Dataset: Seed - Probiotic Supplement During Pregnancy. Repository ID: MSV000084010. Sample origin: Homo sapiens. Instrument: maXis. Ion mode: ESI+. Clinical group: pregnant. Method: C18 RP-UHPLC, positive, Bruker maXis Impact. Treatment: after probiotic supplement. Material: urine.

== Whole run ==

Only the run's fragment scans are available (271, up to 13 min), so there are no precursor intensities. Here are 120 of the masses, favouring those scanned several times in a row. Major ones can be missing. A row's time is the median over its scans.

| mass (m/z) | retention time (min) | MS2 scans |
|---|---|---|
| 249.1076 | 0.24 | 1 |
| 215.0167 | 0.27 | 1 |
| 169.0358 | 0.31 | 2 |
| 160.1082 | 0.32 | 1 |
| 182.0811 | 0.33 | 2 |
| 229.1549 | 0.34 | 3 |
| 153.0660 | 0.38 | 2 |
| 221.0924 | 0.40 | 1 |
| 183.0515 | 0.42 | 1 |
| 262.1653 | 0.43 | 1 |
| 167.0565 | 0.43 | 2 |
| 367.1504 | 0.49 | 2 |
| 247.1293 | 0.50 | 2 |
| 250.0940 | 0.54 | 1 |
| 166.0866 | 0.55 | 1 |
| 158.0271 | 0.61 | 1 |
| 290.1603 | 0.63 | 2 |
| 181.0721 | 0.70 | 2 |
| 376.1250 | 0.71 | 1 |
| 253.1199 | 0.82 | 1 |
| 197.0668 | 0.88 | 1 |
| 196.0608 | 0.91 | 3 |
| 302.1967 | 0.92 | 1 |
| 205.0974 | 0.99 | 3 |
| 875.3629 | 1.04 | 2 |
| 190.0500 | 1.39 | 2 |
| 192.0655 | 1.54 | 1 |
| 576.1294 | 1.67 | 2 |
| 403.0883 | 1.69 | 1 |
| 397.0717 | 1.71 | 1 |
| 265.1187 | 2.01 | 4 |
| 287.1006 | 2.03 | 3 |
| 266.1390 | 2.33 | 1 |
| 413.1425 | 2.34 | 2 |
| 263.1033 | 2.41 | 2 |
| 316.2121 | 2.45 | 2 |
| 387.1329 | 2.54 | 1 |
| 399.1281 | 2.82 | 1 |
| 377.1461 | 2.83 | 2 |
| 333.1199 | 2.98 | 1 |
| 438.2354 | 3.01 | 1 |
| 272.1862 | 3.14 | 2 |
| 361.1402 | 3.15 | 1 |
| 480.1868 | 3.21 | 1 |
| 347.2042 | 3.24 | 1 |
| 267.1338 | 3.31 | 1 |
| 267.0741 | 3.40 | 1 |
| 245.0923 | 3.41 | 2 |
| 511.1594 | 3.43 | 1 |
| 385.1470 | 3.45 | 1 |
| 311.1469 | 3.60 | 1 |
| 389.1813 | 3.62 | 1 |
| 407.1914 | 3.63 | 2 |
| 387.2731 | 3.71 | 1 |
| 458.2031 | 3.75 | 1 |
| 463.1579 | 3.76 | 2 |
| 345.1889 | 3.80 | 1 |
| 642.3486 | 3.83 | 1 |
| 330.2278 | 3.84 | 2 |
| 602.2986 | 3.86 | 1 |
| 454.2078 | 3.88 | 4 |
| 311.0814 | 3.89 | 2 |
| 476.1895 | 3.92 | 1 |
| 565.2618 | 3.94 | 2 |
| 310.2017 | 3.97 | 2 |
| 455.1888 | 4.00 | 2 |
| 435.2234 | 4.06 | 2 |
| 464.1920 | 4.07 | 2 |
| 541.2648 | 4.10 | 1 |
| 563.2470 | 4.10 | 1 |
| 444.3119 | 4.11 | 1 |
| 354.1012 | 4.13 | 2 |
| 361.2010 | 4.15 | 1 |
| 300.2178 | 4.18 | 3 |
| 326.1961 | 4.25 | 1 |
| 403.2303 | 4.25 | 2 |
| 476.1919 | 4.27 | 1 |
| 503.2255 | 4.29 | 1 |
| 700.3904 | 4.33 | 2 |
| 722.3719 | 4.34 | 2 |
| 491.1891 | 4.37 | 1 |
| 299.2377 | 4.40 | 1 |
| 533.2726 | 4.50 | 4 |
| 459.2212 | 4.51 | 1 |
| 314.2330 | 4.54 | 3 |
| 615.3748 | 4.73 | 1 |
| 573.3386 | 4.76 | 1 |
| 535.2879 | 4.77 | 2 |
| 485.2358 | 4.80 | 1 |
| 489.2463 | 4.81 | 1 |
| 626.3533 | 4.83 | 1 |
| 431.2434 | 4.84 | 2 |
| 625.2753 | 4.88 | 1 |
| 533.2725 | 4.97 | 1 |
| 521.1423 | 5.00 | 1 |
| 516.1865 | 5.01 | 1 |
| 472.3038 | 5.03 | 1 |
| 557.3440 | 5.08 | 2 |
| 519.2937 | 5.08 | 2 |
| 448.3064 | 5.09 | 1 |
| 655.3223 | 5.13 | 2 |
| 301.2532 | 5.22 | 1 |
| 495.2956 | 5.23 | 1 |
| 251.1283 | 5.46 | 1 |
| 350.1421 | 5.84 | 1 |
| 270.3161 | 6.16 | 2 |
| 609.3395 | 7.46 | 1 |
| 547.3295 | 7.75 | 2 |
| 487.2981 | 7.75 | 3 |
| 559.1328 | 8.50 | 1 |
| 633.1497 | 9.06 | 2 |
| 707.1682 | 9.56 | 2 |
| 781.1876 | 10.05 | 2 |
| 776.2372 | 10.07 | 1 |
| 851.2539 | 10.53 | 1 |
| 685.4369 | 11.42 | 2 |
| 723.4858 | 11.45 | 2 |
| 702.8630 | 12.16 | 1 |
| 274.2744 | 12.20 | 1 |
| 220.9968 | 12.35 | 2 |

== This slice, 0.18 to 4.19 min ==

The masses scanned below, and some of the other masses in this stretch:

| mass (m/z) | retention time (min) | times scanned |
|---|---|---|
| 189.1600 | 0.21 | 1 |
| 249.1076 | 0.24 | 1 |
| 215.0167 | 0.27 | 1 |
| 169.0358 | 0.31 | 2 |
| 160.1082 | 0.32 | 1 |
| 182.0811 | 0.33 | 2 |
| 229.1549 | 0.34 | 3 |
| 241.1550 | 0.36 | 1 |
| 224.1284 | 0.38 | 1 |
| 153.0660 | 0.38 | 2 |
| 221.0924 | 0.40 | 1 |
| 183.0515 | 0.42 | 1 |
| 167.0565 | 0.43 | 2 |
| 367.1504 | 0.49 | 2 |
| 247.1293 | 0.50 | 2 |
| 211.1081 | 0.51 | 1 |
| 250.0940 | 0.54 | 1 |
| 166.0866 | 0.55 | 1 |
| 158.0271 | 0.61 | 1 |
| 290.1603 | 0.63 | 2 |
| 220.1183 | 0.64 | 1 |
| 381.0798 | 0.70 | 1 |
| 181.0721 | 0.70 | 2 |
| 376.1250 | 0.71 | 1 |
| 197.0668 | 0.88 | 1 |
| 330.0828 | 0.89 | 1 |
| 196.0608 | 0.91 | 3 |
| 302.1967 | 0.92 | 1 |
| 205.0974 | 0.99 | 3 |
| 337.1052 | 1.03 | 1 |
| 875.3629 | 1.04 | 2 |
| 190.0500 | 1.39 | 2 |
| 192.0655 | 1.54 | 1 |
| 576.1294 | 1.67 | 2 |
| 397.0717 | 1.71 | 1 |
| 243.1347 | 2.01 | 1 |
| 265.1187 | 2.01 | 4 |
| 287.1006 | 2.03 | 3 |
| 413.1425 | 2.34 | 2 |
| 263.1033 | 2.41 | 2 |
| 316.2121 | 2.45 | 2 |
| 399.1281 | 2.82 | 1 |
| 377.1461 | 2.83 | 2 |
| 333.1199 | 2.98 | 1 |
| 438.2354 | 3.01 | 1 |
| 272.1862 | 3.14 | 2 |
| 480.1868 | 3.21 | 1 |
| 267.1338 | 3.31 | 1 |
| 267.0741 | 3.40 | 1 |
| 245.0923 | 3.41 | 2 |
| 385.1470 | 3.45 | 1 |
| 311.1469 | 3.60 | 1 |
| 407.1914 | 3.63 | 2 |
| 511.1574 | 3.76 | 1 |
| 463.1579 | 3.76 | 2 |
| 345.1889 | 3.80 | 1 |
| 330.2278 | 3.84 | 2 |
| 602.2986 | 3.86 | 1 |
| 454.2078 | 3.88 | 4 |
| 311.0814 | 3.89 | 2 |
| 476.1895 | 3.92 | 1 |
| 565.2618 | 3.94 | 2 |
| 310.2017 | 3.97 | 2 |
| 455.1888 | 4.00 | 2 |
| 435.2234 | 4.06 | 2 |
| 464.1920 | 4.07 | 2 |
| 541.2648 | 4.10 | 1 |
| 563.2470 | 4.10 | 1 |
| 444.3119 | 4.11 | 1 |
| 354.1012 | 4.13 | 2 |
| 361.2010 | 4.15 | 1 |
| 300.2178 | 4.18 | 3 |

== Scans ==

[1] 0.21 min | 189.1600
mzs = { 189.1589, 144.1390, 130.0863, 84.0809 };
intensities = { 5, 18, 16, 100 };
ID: The ion is C9H21N2O2+. Class: Carboxylic acids and derivatives.
Annotated peaks: 84.0809 = C5H10N+; 130.0863 = C6H12NO2+ loss of C3H9N; 144.1390 = C8H18NO+ loss of CH3NO; 189.1589 = C9H21N2O2+ precursor

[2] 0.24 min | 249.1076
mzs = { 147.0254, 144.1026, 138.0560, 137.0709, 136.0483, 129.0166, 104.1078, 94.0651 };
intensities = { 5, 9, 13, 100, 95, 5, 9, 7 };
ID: The ion is C8H14N6NaO2+. Another ion of the same compound would help confirm this.
Annotated peaks: 104.1078 = C5H14NO+; 136.0483 = C4H7N3NaO+

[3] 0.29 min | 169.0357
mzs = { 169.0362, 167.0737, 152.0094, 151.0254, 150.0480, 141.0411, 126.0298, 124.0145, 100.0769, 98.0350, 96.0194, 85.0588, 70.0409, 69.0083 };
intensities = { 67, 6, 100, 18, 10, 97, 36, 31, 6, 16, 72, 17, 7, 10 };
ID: [M+H]+ of C5H4N4O3. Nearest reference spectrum Uric acid, O=c1[nH]c(=O)c2[nH]c(=O)[nH]c2[nH]1; the fit is partial, so an isomer is as likely. Compound class: Imidazopyrimidines.
Annotated peaks: 69.0083 = C2HN2O+; 96.0194 = C3H2N3O+ loss of C2H3NO2; 98.0350 = C3H4N3O+ loss of C2HNO2; 124.0145 = C4H2N3O2+ loss of CH3NO; 126.0298 = C4H4N3O2+ loss of HNCO; 141.0411 = C4H5N4O2+ loss of CO; 151.0254 = C5H3N4O2+ loss of H2O; 169.0362 = C5H5N4O3+ precursor

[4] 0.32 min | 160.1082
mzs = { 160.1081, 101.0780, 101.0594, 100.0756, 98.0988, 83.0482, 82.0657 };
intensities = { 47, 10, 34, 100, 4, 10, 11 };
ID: Likely formula C6H13N3O2 ([M+H]+, ion C6H14N3O2+).
Annotated peaks: 82.0657 = C5H8N+ loss of CH6N2O2; 100.0756 = C5H10NO+ loss of CH4N2O; 101.0594 = C5H9O2+ loss of CH5N3; 160.1081 = C6H14N3O2+ precursor
Chance of each structure for C6H13N3O2 [M+H]+: delta-guanidinovaleric acid, N=C(N)NCCCCC(=O)O (0.50); something else (0.50)

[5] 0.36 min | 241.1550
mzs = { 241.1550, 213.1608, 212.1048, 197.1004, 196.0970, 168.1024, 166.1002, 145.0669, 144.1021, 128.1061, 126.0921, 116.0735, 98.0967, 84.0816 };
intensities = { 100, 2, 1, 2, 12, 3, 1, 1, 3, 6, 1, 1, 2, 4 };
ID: The ion is C12H21N2O3+.
Annotated peaks: 84.0816 = C5H10N+; 98.0967 = C6H12N+; 126.0921 = C7H12NO+; 128.1061 = C7H14NO+; 144.1021 = C7H14NO2+ loss of C5H7NO; 168.1024 = C9H14NO2+ loss of C3H7NO; 196.0970 = C10H14NO3+ loss of C2H7N; 213.1608 = C11H21N2O2+ loss of CO; 241.1550 = C12H21N2O3+ precursor

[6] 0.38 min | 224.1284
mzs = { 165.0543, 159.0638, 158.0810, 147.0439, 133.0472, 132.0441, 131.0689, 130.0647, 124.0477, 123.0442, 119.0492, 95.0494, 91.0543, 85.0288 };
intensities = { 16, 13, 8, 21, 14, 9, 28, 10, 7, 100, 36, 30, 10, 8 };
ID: [M]+ of C12H18NO3; best candidate, uncertain: tyrosine betaine, C[N+](C)(C)C(Cc1ccc(O)cc1)C(=O)O.
Annotated peaks: 85.0288 = C4H5O2+; 91.0543 = C7H7+; 95.0494 = C6H7O+; 119.0492 = C8H7O+; 123.0442 = C7H7O2+; 130.0647 = C9H8N+; 147.0439 = C9H7O2+; 158.0810 = C7H12NO3+ loss of C5H6; 165.0543 = C9H9O3+ loss of C3H9N
Chance of each structure for C12H18NO3 [M]+: tyrosine betaine, C[N+](C)(C)C(Cc1ccc(O)cc1)C(=O)O (0.69); something else (0.31)

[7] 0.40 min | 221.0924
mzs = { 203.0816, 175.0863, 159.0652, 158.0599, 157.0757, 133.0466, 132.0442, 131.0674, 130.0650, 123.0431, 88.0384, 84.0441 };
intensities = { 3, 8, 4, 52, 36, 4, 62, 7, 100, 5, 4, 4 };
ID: Likely formula C11H12N2O3 ([M+H]+, ion C11H13N2O3+). Class: Indoles and derivatives.
Annotated peaks: 88.0384 = C3H6NO2+; 123.0431 = C7H7O2+ loss of C4H6N2O; 130.0650 = C9H8N+ loss of C2H5NO3; 132.0442 = C8H6NO+ loss of C3H7NO2; 157.0757 = C10H9N2+ loss of CH2O2 + H2O; 158.0599 = C10H8NO+ loss of CH5NO2; 175.0863 = C10H11N2O+ loss of CH2O2
Chance of each structure for C11H12N2O3 [M+H]+: Oxindolylalanine, NC(CC1C(=O)Nc2ccccc21)C(=O)O (0.39); 2-amino-3-(3-hydroxyindol-3-yl)propanoic acid, NC(CC1(O)C=Nc2ccccc21)C(=O)O (0.05); 2-(3-amino-2-oxo-3,4-dihydro-1H-quinolin-4-yl)acetic acid, NC1C(=O)Nc2ccccc2C1CC(=O)O (0.04); NC1CC2(O)C(O)c3ccccc3N2C1=O (in silico) (0.03); something else (0.49)

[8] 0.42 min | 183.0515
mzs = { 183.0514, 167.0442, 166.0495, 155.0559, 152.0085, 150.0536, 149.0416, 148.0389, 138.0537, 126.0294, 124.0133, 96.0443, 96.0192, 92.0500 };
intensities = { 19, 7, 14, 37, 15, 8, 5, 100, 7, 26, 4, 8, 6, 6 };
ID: Likely formula C6H6N4O3 ([M+H]+, ion C6H7N4O3+).
Annotated peaks: 96.0192 = C3H2N3O+ loss of C3H5NO2; 96.0443 = C5H6NO+ loss of CHN3O2; 124.0133 = C4H2N3O2+ loss of C2H5NO; 126.0294 = C4H4N3O2+ loss of C2H3NO; 148.0389 = C6H4N4O+•; 155.0559 = C5H7N4O2+ loss of CO; 166.0495 = C6H6N4O2+•; 183.0514 = C6H7N4O3+ precursor
Chance of each structure for C6H6N4O3 [M+H]+: 1-methyluric acid, Cn1c(=O)[nH]c2[nH]c(=O)[nH]c2c1=O (0.42); 3-methyl-4,9-dihydropurine-2,6,8-trione, CN1C(=O)NC(=O)C2=NC(=O)NC21 (0.28); CN1C(=O)NC(=N)C(=NC=O)C1=O (0.07); 2-methoxy-7,9-dihydro-1H-purine-6,8-dione, COc1nc2[nH]c(=O)[nH]c2c(=O)[nH]1 (0.03); something else (0.20)

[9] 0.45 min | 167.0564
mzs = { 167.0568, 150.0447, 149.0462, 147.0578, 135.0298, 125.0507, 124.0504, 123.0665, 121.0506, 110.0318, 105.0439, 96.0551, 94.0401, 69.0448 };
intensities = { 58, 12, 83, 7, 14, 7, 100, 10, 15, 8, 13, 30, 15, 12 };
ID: Likely formula C6H6N4O2 ([M+H]+, ion C6H7N4O2+). Class: Imidazopyrimidines.
Annotated peaks: 69.0448 = C3H5N2+ loss of C3H2N2O2; 94.0401 = C4H4N3+ loss of C2H3NO2; 96.0551 = C4H6N3+ loss of C2HNO2; 121.0506 = C5H5N4+ loss of CH2O2; 123.0665 = C5H7N4+ loss of CO2; 124.0504 = C5H6N3O+ loss of HNCO; 135.0298 = C5H3N4O+ loss of CH4O; 149.0462 = C6H5N4O+ loss of H2O; 167.0568 = C6H7N4O2+ precursor
Chance of each structure for C6H6N4O2 [M+H]+: 3-Methylxanthine, Cn1c(=O)[nH]c(=O)c2[nH]cnc21 (0.28); 2-methoxy-1,7-dihydropurin-6-one, COc1nc2nc[nH]c2c(=O)[nH]1 (0.05); 1-Methylxanthine, Cn1c(=O)[nH]c2nc[nH]c2c1=O (0.03); something else (0.64)

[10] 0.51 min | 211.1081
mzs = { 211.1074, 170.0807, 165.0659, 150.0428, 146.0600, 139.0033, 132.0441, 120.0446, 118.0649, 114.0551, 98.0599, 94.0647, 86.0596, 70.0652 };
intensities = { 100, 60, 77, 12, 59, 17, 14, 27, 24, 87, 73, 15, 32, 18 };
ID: Ion formula probably C10H15N2O3+.
Annotated peaks: 70.0652 = C4H8N+; 86.0596 = C4H8NO+; 94.0647 = C6H8N+; 98.0599 = C5H8NO+; 114.0551 = C5H8NO2+ loss of C5H7NO; 118.0649 = C8H8N+ loss of C2H7NO3; 120.0446 = C7H6NO+ loss of C3H9NO2; 132.0441 = C8H6NO+; 146.0600 = C9H8NO+; 150.0428 = C7H6N2O2+•; 165.0659 = C8H9N2O2+ loss of C2H6O; 170.0807 = C8H12NO3+ loss of C2H3N; 211.1074 = C10H15N2O3+ precursor

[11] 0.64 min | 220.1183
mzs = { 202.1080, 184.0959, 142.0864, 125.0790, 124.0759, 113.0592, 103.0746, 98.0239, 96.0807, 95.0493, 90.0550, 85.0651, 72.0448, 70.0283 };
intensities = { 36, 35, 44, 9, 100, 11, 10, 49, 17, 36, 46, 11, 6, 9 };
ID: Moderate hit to pantothenic acid, CC(C)(CO)C(O)C(=O)NCCC(=O)O; C9H17NO5 as [M+H]+. The formula is firmer than the structure. Class: Organic oxygen compounds > Organooxygen compounds.
Annotated peaks: 70.0283 = C3H4NO+; 72.0448 = C3H6NO+; 85.0651 = C5H9O+; 90.0550 = C3H8NO2+; 95.0493 = C6H7O+; 96.0807 = C6H10N+; 98.0239 = C4H4NO2+; 103.0746 = C5H11O2+; 113.0592 = C6H9O2+; 124.0759 = C7H10NO+; 142.0864 = C7H12NO2+ loss of C2H6O3; 184.0959 = C9H14NO3+ loss of 2 H2O; 202.1080 = C9H16NO4+ loss of H2O

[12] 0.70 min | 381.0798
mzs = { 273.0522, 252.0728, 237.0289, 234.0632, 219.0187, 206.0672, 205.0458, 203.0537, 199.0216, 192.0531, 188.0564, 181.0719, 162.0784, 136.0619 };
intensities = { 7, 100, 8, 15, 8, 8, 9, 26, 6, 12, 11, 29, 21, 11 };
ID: The ion is C15H18NaO10+. Another ion of the same compound would help confirm this. Much of the strong signal is not assigned to this ion.

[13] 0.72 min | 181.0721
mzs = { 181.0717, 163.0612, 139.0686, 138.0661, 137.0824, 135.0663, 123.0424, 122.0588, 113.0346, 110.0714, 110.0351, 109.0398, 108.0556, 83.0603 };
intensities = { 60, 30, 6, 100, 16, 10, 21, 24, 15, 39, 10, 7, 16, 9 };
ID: Level 2: Theobromine | C7H8N4O2 | [M+H]+ | Cn1cnc2c1c(=O)[nH]c(=O)n2C A positional isomer or stereoisomer could give the same spectrum. Class: Imidazopyrimidines.
Annotated peaks: 83.0603 = C4H7N2+ loss of C3H2N2O2; 108.0556 = C5H6N3+ loss of C2H3NO2; 109.0398 = C5H5N2O+ loss of C2H4N2O; 110.0714 = C5H8N3+ loss of C2HNO2; 113.0346 = C4H5N2O2+ loss of C3H4N2; 122.0588 = C5H6N4+•; 123.0424 = C5H5N3O+•; 135.0663 = C6H7N4+ loss of CH2O2; 137.0824 = C6H9N4+ loss of CO2; 138.0661 = C6H8N3O+ loss of HNCO; 163.0612 = C7H7N4O+ loss of H2O; 181.0717 = C7H9N4O2+ precursor

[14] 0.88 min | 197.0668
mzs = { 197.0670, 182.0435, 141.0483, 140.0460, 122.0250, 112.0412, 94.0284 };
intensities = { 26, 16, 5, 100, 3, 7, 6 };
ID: Likely formula C7H8N4O3 ([M+H]+, ion C7H9N4O3+). Class: Imidazopyrimidines.
Annotated peaks: 94.0284 = C5H4NO+; 140.0460 = C5H6N3O2+ loss of C2H3NO; 182.0435 = C6H6N4O3+•; 197.0670 = C7H9N4O3+ precursor
Chance of each structure for C7H8N4O3 [M+H]+: 1,7-dimethyluric acid, Cn1c(=O)[nH]c2[nH]c(=O)n(C)c2c1=O (0.45); COc1nc2[nH]c(O)nc2c(=O)n1C (in silico) (0.05); 1,9-dimethyluric acid, Cn1c(=O)[nH]c2c([nH]c(=O)n2C)c1=O (0.04); something else (0.46)

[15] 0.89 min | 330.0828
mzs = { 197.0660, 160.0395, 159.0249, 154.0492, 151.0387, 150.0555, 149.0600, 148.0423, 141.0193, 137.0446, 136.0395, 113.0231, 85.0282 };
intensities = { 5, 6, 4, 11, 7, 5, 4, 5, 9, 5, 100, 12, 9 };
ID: Likely formula C13H15NO9 ([M+H]+, ion C13H16NO9+). Class: Organooxygen compounds.
Annotated peaks: 85.0282 = C4H5O2+; 113.0231 = C5H5O3+; 136.0395 = C7H6NO2+; 150.0555 = C8H8NO2+; 151.0387 = C8H7O3+; 154.0492 = C7H8NO3+; 160.0395 = C9H6NO2+

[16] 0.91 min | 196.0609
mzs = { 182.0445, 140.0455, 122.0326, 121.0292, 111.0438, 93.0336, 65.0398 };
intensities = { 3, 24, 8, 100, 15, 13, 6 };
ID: The ion is C9H10NO4+.
Annotated peaks: 93.0336 = C6H5O+; 111.0438 = C6H7O2+ loss of C3H3NO2; 121.0292 = C7H5O2+ loss of C2H5NO2

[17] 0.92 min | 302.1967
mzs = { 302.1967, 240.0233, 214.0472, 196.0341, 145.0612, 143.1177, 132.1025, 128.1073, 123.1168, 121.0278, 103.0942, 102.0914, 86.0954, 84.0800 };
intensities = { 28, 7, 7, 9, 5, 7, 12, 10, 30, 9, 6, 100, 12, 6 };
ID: The ion is C15H28NO5+.
Annotated peaks: 84.0800 = C5H10N+; 102.0914 = C5H12NO+; 121.0278 = C7H5O2+; 123.1168 = C9H15+; 128.1073 = C7H14NO+; 132.1025 = C6H14NO2+; 302.1967 = C15H28NO5+ precursor
Chance of each structure for C15H27NO5 [M+H]+: CC1(C)CC(OC(=O)CCC(=O)O)CC(C)(C)N1CCO (0.15); something else (0.85)

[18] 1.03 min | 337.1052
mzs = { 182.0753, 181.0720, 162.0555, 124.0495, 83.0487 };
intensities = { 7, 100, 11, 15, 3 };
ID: Ion formula probably C18H18NaO5+. Another ion of the same compound would help confirm this. Much of the strong signal is not assigned to this ion.

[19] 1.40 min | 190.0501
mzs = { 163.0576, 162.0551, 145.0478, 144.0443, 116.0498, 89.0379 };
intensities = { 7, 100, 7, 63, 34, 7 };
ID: Kynurenic acid, C10H7NO3, [M+H]+, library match (level 2). SMILES O=C(O)c1cc(=O)c2ccccc2[nH]1 Could also be 1-oxo-1,2-dihydroisoquinoline-3-carboxylic acid (O=C(O)c1cc2ccccc2c(=O)[nH]1).
Annotated peaks: 89.0379 = C7H5+; 116.0498 = C8H6N+ loss of C2H2O3; 144.0443 = C9H6NO+ loss of CH2O2; 162.0551 = C9H8NO2+ loss of CO

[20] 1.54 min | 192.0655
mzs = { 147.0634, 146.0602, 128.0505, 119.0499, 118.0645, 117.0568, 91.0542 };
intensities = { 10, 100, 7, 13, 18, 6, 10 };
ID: C10H9NO3, seen as [M+H]+. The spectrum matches 5-hydroxyindole-3-acetic acid, C(C(=O)O)c1c[nH]c2ccc(O)cc12 (MSI level 2).
Annotated peaks: 91.0542 = C7H7+; 118.0645 = C8H8N+ loss of C2H2O3; 119.0499 = C8H7O+ loss of C2H3NO2; 128.0505 = C9H6N+ loss of CH2O2 + H2O; 146.0602 = C9H8NO+ loss of CH2O2

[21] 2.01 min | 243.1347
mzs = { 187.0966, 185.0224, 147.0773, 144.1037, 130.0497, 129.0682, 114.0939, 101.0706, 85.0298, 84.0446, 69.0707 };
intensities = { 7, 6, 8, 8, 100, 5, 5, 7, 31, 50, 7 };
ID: Likely formula C11H18N2O4 ([M+H]+, ion C11H19N2O4+). Class: Carboxylic acids and derivatives.
Annotated peaks: 69.0707 = C5H9+; 84.0446 = C4H6NO+; 101.0706 = C4H9N2O+; 130.0497 = C5H8NO3+; 147.0773 = C5H11N2O3+ loss of C6H8O; 187.0966 = C9H15O4+ loss of C2H4N2
Chance of each structure for C11H18N2O4 [M+H]+: 5-amino-2-(hex-2-enoylamino)-5-oxopentanoic acid, CCCC=CC(=O)NC(CCC(N)=O)C(=O)O (in silico) (0.19); something else (0.81)

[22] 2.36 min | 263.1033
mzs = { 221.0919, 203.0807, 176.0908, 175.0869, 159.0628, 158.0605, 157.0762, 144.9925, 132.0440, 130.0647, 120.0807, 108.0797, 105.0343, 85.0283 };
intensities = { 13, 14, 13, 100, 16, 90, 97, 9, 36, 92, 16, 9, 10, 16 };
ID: Likely formula C13H14N2O4 ([M+H]+, ion C13H15N2O4+).
Annotated peaks: 85.0283 = C4H5O2+; 105.0343 = C7H5O+; 120.0807 = C8H10N+; 130.0647 = C9H8N+; 132.0440 = C8H6NO+; 157.0762 = C10H9N2+; 158.0605 = C10H8NO+; 175.0869 = C10H11N2O+ loss of C3H4O3; 203.0807 = C11H11N2O2+ loss of C2H4O2; 221.0919 = C11H13N2O3+ loss of C2H2O

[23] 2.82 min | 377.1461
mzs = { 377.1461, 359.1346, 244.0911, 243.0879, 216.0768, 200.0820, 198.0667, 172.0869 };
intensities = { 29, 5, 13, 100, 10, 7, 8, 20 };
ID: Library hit: Riboflavin; C17H20N4O6; [M+H]+; Cc1cc2nc3c(=O)[nH]c(=O)nc-3n(CC(O)C(O)C(O)CO)c2cc1C.
Annotated peaks: 172.0869 = C10H10N3+; 198.0667 = C11H8N3O+; 200.0820 = C11H10N3O+; 243.0879 = C12H11N4O2+ (*n1c2nc(=O)[nH]c(=O)c-2nc2cc(C)c(C)cc21); 359.1346 = C17H19N4O5+ loss of H2O; 377.1461 = C17H21N4O6+ precursor

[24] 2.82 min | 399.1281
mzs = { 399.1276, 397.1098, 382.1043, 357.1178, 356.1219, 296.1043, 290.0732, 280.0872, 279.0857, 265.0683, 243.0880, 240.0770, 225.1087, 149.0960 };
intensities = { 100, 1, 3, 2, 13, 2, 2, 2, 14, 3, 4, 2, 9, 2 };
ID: Elutes with scan 23, and together they fit one molecule, C17H20N4O6, as [M+H]+ there and [M+Na]+ here. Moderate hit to Riboflavin, C(C(O)C(O)C(O)CO)n1c2nc(=O)[nH]c(=O)c-2nc2cc(C)c(C)cc21; C17H20N4O6 as [M+Na]+. The formula is firmer than the structure. Compound class: Pteridines and derivatives.
Annotated peaks: 240.0770 = C13H10N3O2+; 265.0683 = C11H14NaO6+; 356.1219 = C16H19N3NaO5+ loss of HNCO; 399.1276 = C17H20N4NaO6+ precursor

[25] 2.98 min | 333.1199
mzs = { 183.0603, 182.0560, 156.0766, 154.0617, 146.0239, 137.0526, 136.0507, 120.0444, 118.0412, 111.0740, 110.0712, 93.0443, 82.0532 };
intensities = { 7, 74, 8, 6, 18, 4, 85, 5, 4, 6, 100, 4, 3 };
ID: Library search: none. Formula candidates: C15H17N4O5+ 0.61. The first would be C15H16N4O5 as [M+H]+. If C15H17N4O5+: fragment formulas: 182.0560 C7H8N3O3+, 156.0766 C6H10N3O2+, 154.0617 C6H8N3O2+, 136.0507 C6H6N3O+, 120.0444 C7H6NO+, 110.0712 C5H8N3+.

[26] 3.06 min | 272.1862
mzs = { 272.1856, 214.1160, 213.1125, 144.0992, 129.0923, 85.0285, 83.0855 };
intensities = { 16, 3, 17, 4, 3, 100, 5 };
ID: The ion is C14H26NO4+. Class: Fatty Acyls.
Annotated peaks: 83.0855 = C6H11+; 85.0285 = C4H5O2+; 213.1125 = C11H17O4+ loss of C3H9N; 272.1856 = C14H26NO4+ precursor

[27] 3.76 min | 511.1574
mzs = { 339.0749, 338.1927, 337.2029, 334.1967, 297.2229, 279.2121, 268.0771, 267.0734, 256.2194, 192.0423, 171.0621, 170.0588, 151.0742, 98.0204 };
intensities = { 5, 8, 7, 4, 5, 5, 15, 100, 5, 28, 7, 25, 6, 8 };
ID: Ion formula probably C26H24N4NaO6+.
Annotated peaks: 98.0204 = C2H5NNaO2+; 170.0588 = C9H6N4+•; 192.0423 = C11H7NNaO+; 339.0749 = C19H12N2NaO3+

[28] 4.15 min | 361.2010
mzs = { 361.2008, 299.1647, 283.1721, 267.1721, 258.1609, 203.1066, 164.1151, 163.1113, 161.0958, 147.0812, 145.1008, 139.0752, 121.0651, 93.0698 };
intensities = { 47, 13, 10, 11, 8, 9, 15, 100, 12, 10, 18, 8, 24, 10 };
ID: [M+H]+ of C21H28O5; a weak lead is Cortisone, CC12CCC(=O)C=C1CCC1C2C(=O)CC2(C)C1CCC2(O)C(=O)CO or something close to it. Class: Steroids and steroid derivatives.
Annotated peaks: 93.0698 = C7H9+; 121.0651 = C8H9O+; 139.0752 = C8H11O2+; 145.1008 = C11H13+; 147.0812 = C10H11O+; 161.0958 = C11H13O+; 163.1113 = C11H15O+; 203.1066 = C13H15O2+; 299.1647 = C19H23O3+ loss of C2H6O2; 361.2008 = C21H29O5+ precursor
Chance of each structure for C21H28O5 [M+H]+: Cortisone, CC12CCC(=O)C=C1CCC1C2C(=O)CC2(C)C1CCC2(O)C(=O)CO (0.39); CC12CCC(=O)C=C1CCC1C2C(O)CC2(C)C1CC1OC12C(=O)CO (0.09); COC1(C(=O)CO)CCC2C3CCC4=CC(=O)CCC4(C)C3C(=O)CC21 (0.07); something else (0.45)

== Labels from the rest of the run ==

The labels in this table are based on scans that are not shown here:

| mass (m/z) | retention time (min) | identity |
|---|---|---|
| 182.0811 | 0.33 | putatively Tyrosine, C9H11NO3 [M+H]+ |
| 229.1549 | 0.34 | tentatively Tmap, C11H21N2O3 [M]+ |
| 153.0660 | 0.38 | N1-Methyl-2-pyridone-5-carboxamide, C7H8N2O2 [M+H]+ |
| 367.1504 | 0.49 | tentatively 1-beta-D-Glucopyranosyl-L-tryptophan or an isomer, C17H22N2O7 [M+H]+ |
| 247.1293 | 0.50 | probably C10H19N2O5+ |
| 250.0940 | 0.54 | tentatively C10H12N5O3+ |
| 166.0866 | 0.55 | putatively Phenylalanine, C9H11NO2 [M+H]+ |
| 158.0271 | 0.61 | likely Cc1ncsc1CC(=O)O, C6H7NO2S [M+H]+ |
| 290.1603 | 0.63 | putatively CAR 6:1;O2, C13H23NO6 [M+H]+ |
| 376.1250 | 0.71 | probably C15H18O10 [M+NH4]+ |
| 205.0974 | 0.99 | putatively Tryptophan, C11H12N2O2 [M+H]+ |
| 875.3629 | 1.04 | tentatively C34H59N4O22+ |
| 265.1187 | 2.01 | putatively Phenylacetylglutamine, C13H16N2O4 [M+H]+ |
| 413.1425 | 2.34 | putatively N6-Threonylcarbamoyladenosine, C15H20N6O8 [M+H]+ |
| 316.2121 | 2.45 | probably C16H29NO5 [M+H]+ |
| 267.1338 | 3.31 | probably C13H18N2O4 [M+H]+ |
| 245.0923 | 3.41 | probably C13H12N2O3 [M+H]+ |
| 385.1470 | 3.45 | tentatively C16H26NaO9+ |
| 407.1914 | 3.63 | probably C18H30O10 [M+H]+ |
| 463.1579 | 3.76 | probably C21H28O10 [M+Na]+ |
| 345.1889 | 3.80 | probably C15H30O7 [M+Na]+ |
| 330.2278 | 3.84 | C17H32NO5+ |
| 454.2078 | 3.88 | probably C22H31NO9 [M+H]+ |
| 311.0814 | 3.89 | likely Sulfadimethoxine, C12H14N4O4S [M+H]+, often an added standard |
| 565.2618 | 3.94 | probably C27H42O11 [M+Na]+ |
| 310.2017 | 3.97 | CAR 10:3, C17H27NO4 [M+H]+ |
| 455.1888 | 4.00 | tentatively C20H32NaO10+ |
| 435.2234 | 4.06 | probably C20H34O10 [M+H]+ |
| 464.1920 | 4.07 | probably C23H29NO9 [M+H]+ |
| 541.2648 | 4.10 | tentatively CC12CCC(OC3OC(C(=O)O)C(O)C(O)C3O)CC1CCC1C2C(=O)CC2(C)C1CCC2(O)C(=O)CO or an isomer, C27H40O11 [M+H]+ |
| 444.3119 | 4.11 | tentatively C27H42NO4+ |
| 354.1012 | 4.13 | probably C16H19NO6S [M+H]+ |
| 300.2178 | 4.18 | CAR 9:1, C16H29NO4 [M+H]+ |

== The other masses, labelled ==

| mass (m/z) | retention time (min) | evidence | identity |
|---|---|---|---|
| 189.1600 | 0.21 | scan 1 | C9H21N2O2+ |
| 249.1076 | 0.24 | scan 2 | probably C8H14N6NaO2+ |
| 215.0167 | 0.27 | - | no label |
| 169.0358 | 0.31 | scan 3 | tentatively Uric acid or an isomer, C5H4N4O3 [M+H]+ |
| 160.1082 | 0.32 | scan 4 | probably C6H13N3O2 [M+H]+ |
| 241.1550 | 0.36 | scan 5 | C12H21N2O3+ |
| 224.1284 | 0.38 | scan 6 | tentatively tyrosine betaine, C12H18NO3 [M]+ |
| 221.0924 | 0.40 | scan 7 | probably C11H12N2O3 [M+H]+ |
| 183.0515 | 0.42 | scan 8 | probably C6H6N4O3 [M+H]+ |
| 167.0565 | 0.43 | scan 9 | probably C6H6N4O2 [M+H]+ |
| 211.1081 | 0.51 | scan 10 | tentatively C10H15N2O3+ |
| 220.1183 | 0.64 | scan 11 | tentatively pantothenic acid or an isomer, C9H17NO5 [M+H]+ |
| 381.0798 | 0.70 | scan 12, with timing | probably [M+Na]+ of the molecule that gives 376.1250 (C15H18O10) |
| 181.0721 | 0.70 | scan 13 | putatively Theobromine, C7H8N4O2 [M+H]+ |
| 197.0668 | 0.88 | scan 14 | probably C7H8N4O3 [M+H]+ |
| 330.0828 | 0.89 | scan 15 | probably C13H15NO9 [M+H]+ |
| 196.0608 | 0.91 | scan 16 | C9H10NO4+ |
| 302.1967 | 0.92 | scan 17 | C15H28NO5+ |
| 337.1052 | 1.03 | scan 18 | tentatively C18H18NaO5+ (the spectrum may be mixed) |
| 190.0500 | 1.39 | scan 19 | putatively Kynurenic acid or an isomer, C10H7NO3 [M+H]+ |
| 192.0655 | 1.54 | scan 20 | putatively 5-hydroxyindole-3-acetic acid, C10H9NO3 [M+H]+ |
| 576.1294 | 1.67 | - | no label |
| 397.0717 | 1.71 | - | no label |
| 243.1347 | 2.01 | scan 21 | probably C11H18N2O4 [M+H]+ |
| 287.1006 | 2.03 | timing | probably [M+Na]+ of the molecule that gives 265.1187 (putatively Phenylacetylglutamine) |
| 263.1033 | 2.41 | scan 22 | probably C13H14N2O4 [M+H]+ |
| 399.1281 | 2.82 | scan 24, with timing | probably [M+Na]+ of the molecule that gives 377.1461 (putatively Riboflavin) |
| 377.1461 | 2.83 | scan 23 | putatively Riboflavin, C17H20N4O6 [M+H]+ |
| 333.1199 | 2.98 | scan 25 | no label |
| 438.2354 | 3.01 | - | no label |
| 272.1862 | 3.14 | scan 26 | C14H26NO4+ |
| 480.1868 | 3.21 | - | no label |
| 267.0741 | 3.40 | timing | probably [M+Na]+ of the molecule that gives 245.0923 (C13H12N2O3) |
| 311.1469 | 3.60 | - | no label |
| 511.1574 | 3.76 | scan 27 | tentatively C26H24N4NaO6+ |
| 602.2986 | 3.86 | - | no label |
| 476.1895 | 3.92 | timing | probably [M+Na]+ of the molecule that gives 454.2078 (C22H31NO9) |
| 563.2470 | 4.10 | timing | probably [M+Na]+ of the molecule that gives 541.2648 (C27H40O11) |
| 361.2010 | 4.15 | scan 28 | tentatively Cortisone or an isomer, C21H28O5 [M+H]+ |

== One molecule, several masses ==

- At 0.71 min, 2 masses probably come from one molecule, C15H18O10: 376.1250 [M+NH4]+ and 381.0798 [M+Na]+.
- At 2.01 min, 2 masses probably come from one molecule, putatively Phenylacetylglutamine (C13H16N2O4): 265.1187 [M+H]+ and 287.1006 [M+Na]+.
- At 2.83 min, 2 masses probably come from one molecule, putatively Riboflavin (C17H20N4O6): 377.1461 [M+H]+ and 399.1281 [M+Na]+.
- At 3.41 min, 2 masses probably come from one molecule, C13H12N2O3: 245.0923 [M+H]+ and 267.0741 [M+Na]+.
- At 3.88 min, 2 masses probably come from one molecule, C22H31NO9: 454.2078 [M+H]+ and 476.1895 [M+Na]+.
- At 4.10 min, 2 masses probably come from one molecule, tentatively CC12CCC(OC3OC(C(=O)O)C(O)C(O)C3O)CC1CCC1C2C(=O)CC2(C)C1CCC2(O)C(=O)CO or an isomer (C27H40O11): 541.2648 [M+H]+ and 563.2470 [M+Na]+.